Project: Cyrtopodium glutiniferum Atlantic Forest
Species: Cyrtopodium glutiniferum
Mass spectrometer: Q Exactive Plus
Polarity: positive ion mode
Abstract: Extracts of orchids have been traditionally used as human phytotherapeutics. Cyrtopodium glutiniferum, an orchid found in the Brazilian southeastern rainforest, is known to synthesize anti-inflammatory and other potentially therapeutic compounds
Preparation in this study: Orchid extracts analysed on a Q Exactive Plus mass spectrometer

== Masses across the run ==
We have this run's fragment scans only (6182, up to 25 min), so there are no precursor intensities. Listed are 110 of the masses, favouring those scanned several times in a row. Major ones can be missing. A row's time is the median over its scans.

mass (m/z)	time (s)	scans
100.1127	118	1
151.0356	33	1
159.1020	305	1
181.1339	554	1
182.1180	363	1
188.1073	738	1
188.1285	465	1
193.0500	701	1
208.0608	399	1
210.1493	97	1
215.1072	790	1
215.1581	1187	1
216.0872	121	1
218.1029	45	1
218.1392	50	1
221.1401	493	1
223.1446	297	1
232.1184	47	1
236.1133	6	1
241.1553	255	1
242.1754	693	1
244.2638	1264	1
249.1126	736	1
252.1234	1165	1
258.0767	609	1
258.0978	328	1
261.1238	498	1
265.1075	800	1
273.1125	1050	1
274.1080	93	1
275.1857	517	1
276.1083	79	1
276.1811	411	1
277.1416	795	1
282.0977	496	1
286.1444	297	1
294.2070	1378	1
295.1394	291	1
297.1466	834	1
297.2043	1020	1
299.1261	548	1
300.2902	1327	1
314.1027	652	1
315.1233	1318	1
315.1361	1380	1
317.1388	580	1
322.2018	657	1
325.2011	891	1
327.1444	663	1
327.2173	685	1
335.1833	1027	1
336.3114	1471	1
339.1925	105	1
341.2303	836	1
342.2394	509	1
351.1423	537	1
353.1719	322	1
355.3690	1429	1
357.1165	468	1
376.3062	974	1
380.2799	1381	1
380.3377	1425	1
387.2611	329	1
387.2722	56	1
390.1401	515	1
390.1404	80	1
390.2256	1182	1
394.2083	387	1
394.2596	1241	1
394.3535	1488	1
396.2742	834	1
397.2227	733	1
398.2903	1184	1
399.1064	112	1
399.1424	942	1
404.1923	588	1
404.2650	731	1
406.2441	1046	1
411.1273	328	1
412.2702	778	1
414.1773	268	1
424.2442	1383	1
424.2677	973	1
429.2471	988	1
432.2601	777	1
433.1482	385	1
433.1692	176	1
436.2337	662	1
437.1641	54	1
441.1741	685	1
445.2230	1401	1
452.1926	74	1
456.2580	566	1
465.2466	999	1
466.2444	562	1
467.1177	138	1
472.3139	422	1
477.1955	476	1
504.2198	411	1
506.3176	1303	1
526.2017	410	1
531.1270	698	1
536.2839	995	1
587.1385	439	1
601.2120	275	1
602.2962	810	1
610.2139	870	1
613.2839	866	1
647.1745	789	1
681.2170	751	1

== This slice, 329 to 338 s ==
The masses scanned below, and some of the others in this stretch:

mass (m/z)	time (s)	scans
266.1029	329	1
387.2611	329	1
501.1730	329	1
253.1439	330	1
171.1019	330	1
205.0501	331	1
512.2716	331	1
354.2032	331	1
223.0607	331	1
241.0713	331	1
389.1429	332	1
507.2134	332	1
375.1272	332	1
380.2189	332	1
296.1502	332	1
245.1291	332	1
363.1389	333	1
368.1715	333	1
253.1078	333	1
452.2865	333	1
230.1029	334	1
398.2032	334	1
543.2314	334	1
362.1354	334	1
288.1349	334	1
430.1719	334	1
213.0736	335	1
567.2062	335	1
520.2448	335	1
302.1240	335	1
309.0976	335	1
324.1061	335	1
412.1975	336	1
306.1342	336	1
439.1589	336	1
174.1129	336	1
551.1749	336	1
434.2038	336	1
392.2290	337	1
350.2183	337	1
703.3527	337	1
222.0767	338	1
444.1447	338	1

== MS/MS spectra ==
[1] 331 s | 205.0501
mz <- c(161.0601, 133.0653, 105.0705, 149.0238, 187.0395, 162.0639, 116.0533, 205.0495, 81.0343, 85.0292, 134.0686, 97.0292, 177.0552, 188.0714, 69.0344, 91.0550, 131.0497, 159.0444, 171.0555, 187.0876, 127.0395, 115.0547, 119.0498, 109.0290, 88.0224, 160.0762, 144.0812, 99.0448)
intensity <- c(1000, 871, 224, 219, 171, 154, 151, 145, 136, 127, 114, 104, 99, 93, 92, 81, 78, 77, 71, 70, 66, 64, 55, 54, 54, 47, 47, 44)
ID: The ion is C11H9O4+.
Assigned peaks:
205.0495: C11H9O4+ precursor
187.0395: C11H7O3+
177.0552: C10H9O3+
161.0601: C10H9O2+
159.0444: C10H7O2+
149.0238: C8H5O3+
133.0653: C9H9O+
131.0497: C9H7O+
119.0498: C8H7O+
115.0547: C9H7+
109.0290: C6H5O2+
105.0705: C8H9+
97.0292: C5H5O2+
91.0550: C7H7+
85.0292: C4H5O2+
81.0343: C5H5O+
69.0344: C4H5O+

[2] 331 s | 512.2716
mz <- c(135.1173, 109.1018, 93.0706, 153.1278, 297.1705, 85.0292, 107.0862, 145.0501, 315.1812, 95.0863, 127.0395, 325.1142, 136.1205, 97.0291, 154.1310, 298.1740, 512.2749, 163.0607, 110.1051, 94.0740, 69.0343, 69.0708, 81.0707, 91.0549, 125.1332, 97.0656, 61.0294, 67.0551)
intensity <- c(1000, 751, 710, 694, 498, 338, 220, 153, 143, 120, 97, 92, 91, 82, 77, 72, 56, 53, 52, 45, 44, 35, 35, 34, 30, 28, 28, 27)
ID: Likely formula C22H38O12 ([M+NH4]+, ion C22H42NO12+).
Assigned peaks:
512.2749: C22H42NO12+ precursor
325.1142: C12H21O10+
315.1812: C16H27O6+
163.0607: C6H11O5+
153.1278: C10H17O+
145.0501: C6H9O4+
135.1173: C10H15+
127.0395: C6H7O3+
109.1018: C8H13+
107.0862: C8H11+
97.0291: C5H5O2+
95.0863: C7H11+
93.0706: C7H9+
85.0292: C4H5O2+
69.0343: C4H5O+

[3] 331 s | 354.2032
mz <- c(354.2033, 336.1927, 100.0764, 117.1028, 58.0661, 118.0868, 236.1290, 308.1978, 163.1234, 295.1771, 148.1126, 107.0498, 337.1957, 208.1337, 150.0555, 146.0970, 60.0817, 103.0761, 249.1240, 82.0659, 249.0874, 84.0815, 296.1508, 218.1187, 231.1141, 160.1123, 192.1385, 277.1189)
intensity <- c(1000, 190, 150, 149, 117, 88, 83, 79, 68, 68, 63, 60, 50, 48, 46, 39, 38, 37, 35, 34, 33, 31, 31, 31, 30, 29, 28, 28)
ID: C17H28N3O5+ fits the precursor's mass; [M+H]+ of C17H27N3O5. Structure not assigned.
Assigned peaks:
354.2033: C17H28N3O5+ precursor
336.1927: C17H26N3O4+
308.1978: C16H26N3O3+
296.1508: C15H22NO5+
277.1189: C14H17N2O4+
249.1240: C13H17N2O3+
236.1290: C13H18NO3+
218.1187: C13H16NO2+
208.1337: C12H18NO2+
192.1385: C12H18NO+
163.1234: C10H15N2+
160.1123: C11H14N+
150.0555: C8H8NO2+
148.1126: C10H14N+
146.0970: C10H12N+
118.0868: C5H12NO2+
117.1028: C5H13N2O+
107.0498: C7H7O+
103.0761: C5H11O2+
100.0764: C5H10NO+
84.0815: C5H10N+
82.0659: C5H8N+
60.0817: C3H10N+
58.0661: C3H8N+

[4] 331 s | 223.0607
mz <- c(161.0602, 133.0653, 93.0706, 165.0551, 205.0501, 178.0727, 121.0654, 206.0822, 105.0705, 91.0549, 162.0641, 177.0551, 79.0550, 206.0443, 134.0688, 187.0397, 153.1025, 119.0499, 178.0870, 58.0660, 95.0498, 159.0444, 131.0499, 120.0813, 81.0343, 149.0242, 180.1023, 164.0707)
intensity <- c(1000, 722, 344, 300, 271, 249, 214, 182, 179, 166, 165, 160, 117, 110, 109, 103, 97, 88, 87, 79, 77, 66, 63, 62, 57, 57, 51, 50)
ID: The ion is C11H11O5+.
Assigned peaks:
205.0501: C11H9O4+
187.0397: C11H7O3+
177.0551: C10H9O3+
165.0551: C9H9O3+
161.0602: C10H9O2+
159.0444: C10H7O2+
149.0242: C8H5O3+
133.0653: C9H9O+
131.0499: C9H7O+
121.0654: C8H9O+
119.0499: C8H7O+
105.0705: C8H9+
95.0498: C6H7O+
93.0706: C7H9+
91.0549: C7H7+
81.0343: C5H5O+
79.0550: C6H7+

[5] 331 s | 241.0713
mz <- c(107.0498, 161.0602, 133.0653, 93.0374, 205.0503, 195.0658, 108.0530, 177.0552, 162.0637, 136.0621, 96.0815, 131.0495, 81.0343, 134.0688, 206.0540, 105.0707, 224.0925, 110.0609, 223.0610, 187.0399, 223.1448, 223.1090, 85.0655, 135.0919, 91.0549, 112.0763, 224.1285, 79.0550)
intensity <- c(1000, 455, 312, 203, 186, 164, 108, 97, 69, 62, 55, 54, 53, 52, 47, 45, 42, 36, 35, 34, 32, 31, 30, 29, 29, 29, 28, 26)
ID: Likely formula C11H12O6 ([M+H]+, ion C11H13O6+).
Assigned peaks:
205.0503: C11H9O4+
195.0658: C10H11O4+
177.0552: C10H9O3+
161.0602: C10H9O2+
133.0653: C9H9O+
131.0495: C9H7O+
107.0498: C7H7O+
105.0707: C8H9+
81.0343: C5H5O+

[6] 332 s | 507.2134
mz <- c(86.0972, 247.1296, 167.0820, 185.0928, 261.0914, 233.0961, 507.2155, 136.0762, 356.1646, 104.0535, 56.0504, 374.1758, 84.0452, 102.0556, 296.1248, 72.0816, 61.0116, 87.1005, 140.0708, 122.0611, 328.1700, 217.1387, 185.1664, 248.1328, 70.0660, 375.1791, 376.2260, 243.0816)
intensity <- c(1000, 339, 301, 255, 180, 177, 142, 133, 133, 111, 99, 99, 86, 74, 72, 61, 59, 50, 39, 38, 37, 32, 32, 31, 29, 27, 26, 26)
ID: Likely formula C20H34N4O9S ([M+H]+, ion C20H35N4O9S+).
Assigned peaks:
507.2155: C20H35N4O9S+ precursor
374.1758: C16H28N3O5S+
261.0914: C10H17N2O4S+
247.1296: C10H19N2O5+
185.0928: C8H13N2O3+
167.0820: C8H11N2O2+
136.0762: C8H10NO+
104.0535: C4H10NS+
102.0556: C4H8NO2+
86.0972: C5H12N+
84.0452: C4H6NO+
72.0816: C4H10N+
61.0116: C2H5S+
56.0504: C3H6N+

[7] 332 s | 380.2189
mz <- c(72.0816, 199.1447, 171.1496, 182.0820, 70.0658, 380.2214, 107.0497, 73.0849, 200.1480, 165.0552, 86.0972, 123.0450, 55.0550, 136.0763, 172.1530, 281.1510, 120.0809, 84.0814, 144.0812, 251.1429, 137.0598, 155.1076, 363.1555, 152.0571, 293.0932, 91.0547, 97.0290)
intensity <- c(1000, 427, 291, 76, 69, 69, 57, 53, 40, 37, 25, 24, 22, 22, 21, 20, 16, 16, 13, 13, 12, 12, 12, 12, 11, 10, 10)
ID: Tentatively Val-Val-Tyr, CC(C)C(N)C(=O)NC(C(=O)NC(Cc1ccc(O)cc1)C(=O)O)C(C)C or a related isomer (C19H29N3O5, [M+H]+).
Structure candidates for C19H29N3O5 [M+H]+, most likely first:
41% Val-Val-Tyr, CC(C)C(N)C(=O)NC(C(=O)NC(Cc1ccc(O)cc1)C(=O)O)C(C)C
59% none of these
Assigned peaks:
380.2214: C19H30N3O5+ precursor
199.1447: C10H19N2O2+
182.0820: C9H12NO3+
171.1496: C9H19N2O+
107.0497: C7H7O+
72.0816: C4H10N+
70.0658: C4H8N+

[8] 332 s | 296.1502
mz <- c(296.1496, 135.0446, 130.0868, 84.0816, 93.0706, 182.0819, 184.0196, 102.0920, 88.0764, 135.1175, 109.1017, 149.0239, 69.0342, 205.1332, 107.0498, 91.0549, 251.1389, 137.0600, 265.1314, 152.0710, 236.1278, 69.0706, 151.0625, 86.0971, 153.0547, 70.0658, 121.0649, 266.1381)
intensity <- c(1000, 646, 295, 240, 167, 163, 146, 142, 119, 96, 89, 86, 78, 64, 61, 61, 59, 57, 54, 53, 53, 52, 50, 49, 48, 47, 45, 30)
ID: Tentative composition C15H22NO5+.
Assigned peaks:
296.1496: C15H22NO5+ precursor
182.0819: C9H12NO3+
153.0547: C8H9O3+
152.0710: C8H10NO2+
149.0239: C8H5O3+
137.0600: C8H9O2+
135.1175: C10H15+
135.0446: C8H7O2+
130.0868: C6H12NO2+
121.0649: C8H9O+
109.1017: C8H13+
107.0498: C7H7O+
102.0920: C5H12NO+
93.0706: C7H9+
91.0549: C7H7+
88.0764: C4H10NO+
86.0971: C5H12N+
84.0816: C5H10N+
70.0658: C4H8N+
69.0706: C5H9+
69.0342: C4H5O+

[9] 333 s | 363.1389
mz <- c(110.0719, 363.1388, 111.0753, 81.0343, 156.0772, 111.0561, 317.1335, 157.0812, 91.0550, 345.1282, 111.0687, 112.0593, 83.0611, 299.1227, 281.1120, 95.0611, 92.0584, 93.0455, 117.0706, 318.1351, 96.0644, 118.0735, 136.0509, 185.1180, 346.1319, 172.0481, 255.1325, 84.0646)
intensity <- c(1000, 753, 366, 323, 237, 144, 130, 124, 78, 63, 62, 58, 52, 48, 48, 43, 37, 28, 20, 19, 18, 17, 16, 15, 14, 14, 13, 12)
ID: Likely formula C17H19N3O6 ([M+H]+, ion C17H20N3O6+). What was isolated is the M+1 isotope of that ion.

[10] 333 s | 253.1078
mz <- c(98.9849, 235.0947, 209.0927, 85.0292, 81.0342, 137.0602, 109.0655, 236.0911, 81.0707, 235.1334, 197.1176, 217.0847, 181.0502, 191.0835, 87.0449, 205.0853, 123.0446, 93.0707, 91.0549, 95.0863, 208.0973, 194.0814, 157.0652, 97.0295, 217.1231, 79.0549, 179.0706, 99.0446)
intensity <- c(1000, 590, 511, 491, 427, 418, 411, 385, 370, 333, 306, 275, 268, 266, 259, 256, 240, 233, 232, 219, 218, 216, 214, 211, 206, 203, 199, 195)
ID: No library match. No confident formula. Mass differences fit C6H10O5 to 91.0549. By mass alone: 123.0446 C7H7O2+, 109.0655 C7H9O+, 99.0446 C5H7O2+, 97.0295 C5H5O2+, 95.0863 C7H11+, 93.0707 C7H9+, 91.0549 C7H7+, 87.0449 C4H7O2+, 85.0292 C4H5O2+, 81.0707 C6H9+, 81.0342 C5H5O+, 79.0549 C6H7+. Often a marker: 91.0549 (benzyl or tropylium); isomers are possible.

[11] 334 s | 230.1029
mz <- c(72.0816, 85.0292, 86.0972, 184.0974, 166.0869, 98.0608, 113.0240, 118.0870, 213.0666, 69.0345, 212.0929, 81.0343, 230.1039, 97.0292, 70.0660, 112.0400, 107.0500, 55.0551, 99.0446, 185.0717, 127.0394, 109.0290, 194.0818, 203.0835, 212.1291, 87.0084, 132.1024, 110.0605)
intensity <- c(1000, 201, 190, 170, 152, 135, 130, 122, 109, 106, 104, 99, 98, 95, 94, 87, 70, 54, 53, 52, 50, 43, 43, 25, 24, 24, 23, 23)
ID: The ion is C10H16NO5+.
Assigned peaks:
230.1039: C10H16NO5+ precursor
212.0929: C10H14NO4+
194.0818: C10H12NO3+
184.0974: C9H14NO3+
166.0869: C9H12NO2+
127.0394: C6H7O3+
118.0870: C5H12NO2+
113.0240: C5H5O3+
112.0400: C5H6NO2+
109.0290: C6H5O2+
107.0500: C7H7O+
99.0446: C5H7O2+
98.0608: C5H8NO+
97.0292: C5H5O2+
86.0972: C5H12N+
85.0292: C4H5O2+
81.0343: C5H5O+
72.0816: C4H10N+
70.0660: C4H8N+
69.0345: C4H5O+
55.0551: C4H7+

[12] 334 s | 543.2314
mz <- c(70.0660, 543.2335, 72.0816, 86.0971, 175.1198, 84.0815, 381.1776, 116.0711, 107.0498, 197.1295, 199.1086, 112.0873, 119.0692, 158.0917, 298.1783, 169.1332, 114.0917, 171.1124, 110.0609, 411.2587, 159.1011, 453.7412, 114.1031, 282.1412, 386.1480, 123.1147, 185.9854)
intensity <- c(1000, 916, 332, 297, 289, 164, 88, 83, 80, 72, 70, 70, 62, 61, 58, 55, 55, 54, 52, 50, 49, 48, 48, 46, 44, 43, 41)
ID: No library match. No confident formula. By mass alone: 116.0711 C5H10NO2+, 114.0917 C6H12NO+, 112.0873 C5H10N3+, 110.0609 C6H8NO+, 107.0498 C7H7O+, 86.0971 C5H12N+, 84.0815 C5H10N+, 72.0816 C4H10N+, 70.0660 C4H8N+. Often a marker: 86.0971 (leucine or isoleucine immonium), 84.0815 (lysine or pipecolate immonium), 70.0660 (proline immonium); isomers are possible.

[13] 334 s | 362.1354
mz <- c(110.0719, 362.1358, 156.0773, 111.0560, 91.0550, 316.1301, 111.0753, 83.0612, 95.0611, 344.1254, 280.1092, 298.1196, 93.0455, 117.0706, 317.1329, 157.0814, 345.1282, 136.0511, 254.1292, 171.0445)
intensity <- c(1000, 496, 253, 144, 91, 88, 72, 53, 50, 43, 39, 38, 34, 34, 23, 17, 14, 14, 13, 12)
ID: Likely formula C17H19N3O6 ([M+H]+, ion C17H20N3O6+). Likely class: Carboxylic acids and derivatives.
Structure candidates for C17H19N3O6 [M+H]+, most likely first:
15% O=C(CC(O)(Cc1ccccc1)C(=O)O)NC(Cc1cnc[nH]1)C(=O)O (in silico)
85% none of these
Assigned peaks:
362.1358: C17H20N3O6+ precursor
344.1254: C17H18N3O5+
316.1301: C16H18N3O4+
156.0773: C6H10N3O2+
111.0560: C5H7N2O+
110.0719: C5H8N3+
95.0611: C5H7N2+
91.0550: C7H7+
83.0612: C4H7N2+

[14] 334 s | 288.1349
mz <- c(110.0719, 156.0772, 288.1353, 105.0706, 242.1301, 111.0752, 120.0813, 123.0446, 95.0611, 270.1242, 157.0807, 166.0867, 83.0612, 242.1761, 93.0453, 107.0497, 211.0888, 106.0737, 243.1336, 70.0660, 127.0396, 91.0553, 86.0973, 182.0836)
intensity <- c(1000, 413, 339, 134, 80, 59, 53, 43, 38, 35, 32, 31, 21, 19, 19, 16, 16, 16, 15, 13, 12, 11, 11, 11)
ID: The ion is C15H18N3O3+.
Assigned peaks:
288.1353: C15H18N3O3+ precursor
242.1301: C14H16N3O+
156.0772: C6H10N3O2+
123.0446: C7H7O2+
120.0813: C8H10N+
110.0719: C5H8N3+
105.0706: C8H9+

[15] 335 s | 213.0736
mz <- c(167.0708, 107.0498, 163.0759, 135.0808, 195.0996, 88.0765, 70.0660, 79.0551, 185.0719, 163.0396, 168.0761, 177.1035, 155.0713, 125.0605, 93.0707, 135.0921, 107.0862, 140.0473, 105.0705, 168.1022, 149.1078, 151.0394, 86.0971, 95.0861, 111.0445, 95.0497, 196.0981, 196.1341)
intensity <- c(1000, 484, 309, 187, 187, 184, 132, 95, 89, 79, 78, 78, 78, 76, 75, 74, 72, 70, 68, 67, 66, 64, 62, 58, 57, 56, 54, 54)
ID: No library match. No confident formula. By mass alone: 70.0660 C4H8N+.

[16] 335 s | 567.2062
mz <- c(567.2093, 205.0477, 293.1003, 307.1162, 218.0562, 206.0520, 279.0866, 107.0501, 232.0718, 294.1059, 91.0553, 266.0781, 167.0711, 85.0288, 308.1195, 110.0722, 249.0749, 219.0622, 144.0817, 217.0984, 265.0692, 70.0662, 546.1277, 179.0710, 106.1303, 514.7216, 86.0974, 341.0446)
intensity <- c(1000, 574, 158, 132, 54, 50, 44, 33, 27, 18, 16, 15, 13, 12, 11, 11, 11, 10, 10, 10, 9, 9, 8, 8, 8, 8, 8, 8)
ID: Likely formula C25H36O13 ([M+Na]+, ion C25H36NaO13+).
Assigned peaks:
567.2093: C25H36NaO13+ precursor
307.1162: C14H20NaO6+
293.1003: C13H18NaO6+
205.0477: C9H10NaO4+
107.0501: C7H7O+

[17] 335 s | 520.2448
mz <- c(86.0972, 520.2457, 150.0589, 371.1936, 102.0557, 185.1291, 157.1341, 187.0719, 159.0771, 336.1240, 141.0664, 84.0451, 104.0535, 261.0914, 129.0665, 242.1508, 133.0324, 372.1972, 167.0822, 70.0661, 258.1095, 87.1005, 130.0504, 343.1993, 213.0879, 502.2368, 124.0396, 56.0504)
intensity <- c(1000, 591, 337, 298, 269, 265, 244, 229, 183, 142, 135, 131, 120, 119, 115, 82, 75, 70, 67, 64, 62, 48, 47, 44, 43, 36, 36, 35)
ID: Likely formula C21H37N5O8S ([M+H]+, ion C21H38N5O8S+).
Assigned peaks:
520.2457: C21H38N5O8S+ precursor
371.1936: C16H27N4O6+
343.1993: C15H27N4O5+
336.1240: C12H22N3O6S+
261.0914: C10H17N2O4S+
258.1095: C10H16N3O5+
242.1508: C11H20N3O3+
213.0879: C9H13N2O4+
187.0719: C7H11N2O4+
185.1291: C9H17N2O2+
167.0822: C8H11N2O2+
159.0771: C6H11N2O3+
157.1341: C8H17N2O+
150.0589: C5H12NO2S+
141.0664: C6H9N2O2+
133.0324: C5H9O2S+
130.0504: C5H8NO3+
129.0665: C5H9N2O2+
104.0535: C4H10NS+
102.0557: C4H8NO2+
86.0972: C5H12N+
84.0451: C4H6NO+
70.0661: C4H8N+

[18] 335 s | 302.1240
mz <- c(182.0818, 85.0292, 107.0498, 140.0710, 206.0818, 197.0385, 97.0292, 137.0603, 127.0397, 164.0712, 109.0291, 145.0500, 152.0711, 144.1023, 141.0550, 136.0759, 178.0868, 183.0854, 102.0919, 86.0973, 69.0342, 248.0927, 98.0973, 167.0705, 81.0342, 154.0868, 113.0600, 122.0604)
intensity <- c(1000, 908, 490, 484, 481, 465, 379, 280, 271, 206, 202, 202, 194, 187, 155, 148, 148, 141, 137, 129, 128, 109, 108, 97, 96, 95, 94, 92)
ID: Likely formula C13H19NO7 ([M+H]+, ion C13H20NO7+).
Structure candidates for C13H19NO7 [M+H]+, most likely first:
15% CCC1=C(C)C(=O)N(C2OC(CO)C(O)C(O)C2O)C1=O
85% none of these
Assigned peaks:
248.0927: C13H14NO4+
206.0818: C11H12NO3+
182.0818: C9H12NO3+
178.0868: C10H12NO2+
167.0705: C9H11O3+
164.0712: C9H10NO2+
154.0868: C8H12NO2+
152.0711: C8H10NO2+
145.0500: C6H9O4+
144.1023: C7H14NO2+
141.0550: C7H9O3+
140.0710: C7H10NO2+
137.0603: C8H9O2+
136.0759: C8H10NO+
127.0397: C6H7O3+
122.0604: C7H8NO+
113.0600: C6H9O2+
109.0291: C6H5O2+
107.0498: C7H7O+
102.0919: C5H12NO+
98.0973: C6H12N+
97.0292: C5H5O2+
86.0973: C5H12N+
85.0292: C4H5O2+
81.0342: C5H5O+
69.0342: C4H5O+

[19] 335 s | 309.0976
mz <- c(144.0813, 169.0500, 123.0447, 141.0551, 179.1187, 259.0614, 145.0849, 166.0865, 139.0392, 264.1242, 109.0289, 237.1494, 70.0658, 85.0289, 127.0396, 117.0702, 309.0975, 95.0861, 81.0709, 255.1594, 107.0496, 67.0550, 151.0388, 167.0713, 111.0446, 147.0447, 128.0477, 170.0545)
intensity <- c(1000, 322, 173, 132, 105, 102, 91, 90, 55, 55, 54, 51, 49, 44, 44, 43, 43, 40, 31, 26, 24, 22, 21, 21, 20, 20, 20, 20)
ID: Tentative composition C15H17O7+. This spectrum alone may not be enough to confirm it. Much of the strong signal is not assigned to this ion.

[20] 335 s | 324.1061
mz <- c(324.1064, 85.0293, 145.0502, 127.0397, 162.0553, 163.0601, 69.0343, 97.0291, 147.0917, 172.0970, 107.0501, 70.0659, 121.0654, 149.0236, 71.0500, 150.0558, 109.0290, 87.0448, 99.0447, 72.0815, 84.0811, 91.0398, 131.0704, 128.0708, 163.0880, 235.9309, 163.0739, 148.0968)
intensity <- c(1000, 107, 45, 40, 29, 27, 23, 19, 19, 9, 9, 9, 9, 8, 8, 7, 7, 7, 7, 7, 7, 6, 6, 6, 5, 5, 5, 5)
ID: Appears at about the same time as scan 18, and the two masses fit one molecule, C13H19NO7, as [M+H]+ there and [M+Na]+ here. So this ion is probably C13H19NNaO7+.
Assigned peaks:
324.1064: C13H19NNaO7+ precursor
172.0970: C8H14NO3+
163.0739: C8H12NaO2+
163.0601: C6H11O5+
162.0553: C9H8NO2+
150.0558: C8H8NO2+
149.0236: C8H5O3+
145.0502: C6H9O4+
131.0704: C6H11O3+
128.0708: C6H10NO2+
127.0397: C6H7O3+
121.0654: C8H9O+
109.0290: C6H5O2+
107.0501: C7H7O+
99.0447: C5H7O2+
97.0291: C5H5O2+
91.0398: C3H7O3+
87.0448: C4H7O2+
85.0293: C4H5O2+
84.0811: C5H10N+
72.0815: C4H10N+
71.0500: C4H7O+
70.0659: C4H8N+
69.0343: C4H5O+

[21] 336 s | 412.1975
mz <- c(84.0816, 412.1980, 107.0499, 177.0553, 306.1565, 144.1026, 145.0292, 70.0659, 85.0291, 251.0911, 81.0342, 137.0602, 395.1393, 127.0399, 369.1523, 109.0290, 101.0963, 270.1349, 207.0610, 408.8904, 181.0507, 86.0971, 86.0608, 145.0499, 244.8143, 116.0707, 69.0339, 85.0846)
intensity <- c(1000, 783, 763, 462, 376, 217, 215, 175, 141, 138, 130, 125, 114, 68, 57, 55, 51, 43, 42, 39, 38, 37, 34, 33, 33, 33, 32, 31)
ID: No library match. Tentative formulas, best first: C20H30NO8+, score 0.82. If C20H30NO8+: peaks explained: 306.1565 C13H24NO7+, 270.1349 C13H20NO5+, 177.0553 C10H9O3+, 145.0292 C9H5O2+, 137.0602 C8H9O2+, 127.0399 C6H7O3+, 109.0290 C6H5O2+, 107.0499 C7H7O+, 101.0963 C6H13O+, 85.0291 C4H5O2+, 81.0342 C5H5O+.

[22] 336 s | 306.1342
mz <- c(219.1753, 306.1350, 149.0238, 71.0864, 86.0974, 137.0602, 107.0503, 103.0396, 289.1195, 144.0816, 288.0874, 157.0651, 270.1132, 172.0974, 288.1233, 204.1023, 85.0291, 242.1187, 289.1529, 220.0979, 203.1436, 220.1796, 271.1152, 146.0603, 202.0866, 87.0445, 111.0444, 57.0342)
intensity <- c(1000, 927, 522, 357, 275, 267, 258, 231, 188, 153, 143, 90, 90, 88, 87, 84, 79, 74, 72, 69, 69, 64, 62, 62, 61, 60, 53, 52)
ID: Tentative composition C16H20NO5+.
Structure candidates for C16H19NO5 [M+H]+, most likely first:
10% Oc1ccc(CCNCC(O)c2ccc(O)c(O)c2)cc1O
90% none of these
Assigned peaks:
306.1350: C16H20NO5+ precursor
270.1132: C16H16NO3+
242.1187: C15H16NO2+
220.0979: C12H14NO3+
204.1023: C12H14NO2+
203.1436: C14H19O+
202.0866: C12H12NO2+
172.0974: C8H14NO3+
157.0651: C11H9O+
149.0238: C8H5O3+
146.0603: C9H8NO+
144.0816: C10H10N+
137.0602: C8H9O2+
111.0444: C6H7O2+
107.0503: C7H7O+
103.0396: C4H7O3+
87.0445: C4H7O2+
86.0974: C5H12N+
85.0291: C4H5O2+
71.0864: C5H11+
57.0342: C3H5O+

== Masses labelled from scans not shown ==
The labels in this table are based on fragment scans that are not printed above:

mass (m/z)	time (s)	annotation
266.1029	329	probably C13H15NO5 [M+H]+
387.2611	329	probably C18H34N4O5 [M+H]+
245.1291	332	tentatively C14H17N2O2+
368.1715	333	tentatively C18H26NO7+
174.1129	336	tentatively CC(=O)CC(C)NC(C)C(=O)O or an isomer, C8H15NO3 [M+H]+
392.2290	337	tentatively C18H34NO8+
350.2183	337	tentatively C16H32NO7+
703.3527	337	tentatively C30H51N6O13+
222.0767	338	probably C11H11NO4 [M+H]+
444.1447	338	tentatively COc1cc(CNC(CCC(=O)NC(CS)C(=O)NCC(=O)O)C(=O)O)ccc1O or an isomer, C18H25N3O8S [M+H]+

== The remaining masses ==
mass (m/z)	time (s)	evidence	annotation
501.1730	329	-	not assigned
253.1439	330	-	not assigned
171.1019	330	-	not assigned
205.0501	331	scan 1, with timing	probably [M+H-2H2O]+ of the molecule that gives 241.0713 (C11H12O6)
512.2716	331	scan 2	probably C22H38O12 [M+NH4]+
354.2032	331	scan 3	probably C17H27N3O5 [M+H]+
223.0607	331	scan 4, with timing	probably [M+H-H2O]+ of the molecule that gives 241.0713 (C11H12O6)
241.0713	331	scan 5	probably C11H12O6 [M+H]+
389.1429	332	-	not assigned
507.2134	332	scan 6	probably C20H34N4O9S [M+H]+
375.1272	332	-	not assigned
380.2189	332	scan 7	tentatively Val-Val-Tyr or an isomer, C19H29N3O5 [M+H]+
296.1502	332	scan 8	tentatively C15H22NO5+
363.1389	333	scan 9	perhaps an isotope peak of C17H20N3O6+
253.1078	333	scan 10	not assigned
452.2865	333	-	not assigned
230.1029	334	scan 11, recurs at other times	C10H16NO5+ (perhaps background, or a peak's tail)
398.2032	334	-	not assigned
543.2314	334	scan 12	not assigned
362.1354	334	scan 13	probably C17H19N3O6 [M+H]+
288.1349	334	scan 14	C15H18N3O3+
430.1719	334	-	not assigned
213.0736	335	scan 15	not assigned
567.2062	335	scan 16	probably C25H36O13 [M+Na]+
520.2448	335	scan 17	probably C21H37N5O8S [M+H]+
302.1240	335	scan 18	probably C13H19NO7 [M+H]+
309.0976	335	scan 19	tentatively C15H17O7+ (the spectrum may be mixed)
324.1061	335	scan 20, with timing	probably [M+Na]+ of the molecule that gives 302.1240 (C13H19NO7)
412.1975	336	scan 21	not assigned
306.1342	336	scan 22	tentatively C16H20NO5+
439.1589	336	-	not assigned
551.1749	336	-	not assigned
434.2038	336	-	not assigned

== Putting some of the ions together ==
- At 331 s, 3 masses probably come from one molecule, C11H12O6: 241.0713 [M+H]+, 223.0607 [M+H-H2O]+ and 205.0501 [M+H-2H2O]+.
- At 335 s, 2 masses probably come from one molecule, C13H19NO7: 302.1240 [M+H]+ and 324.1061 [M+Na]+.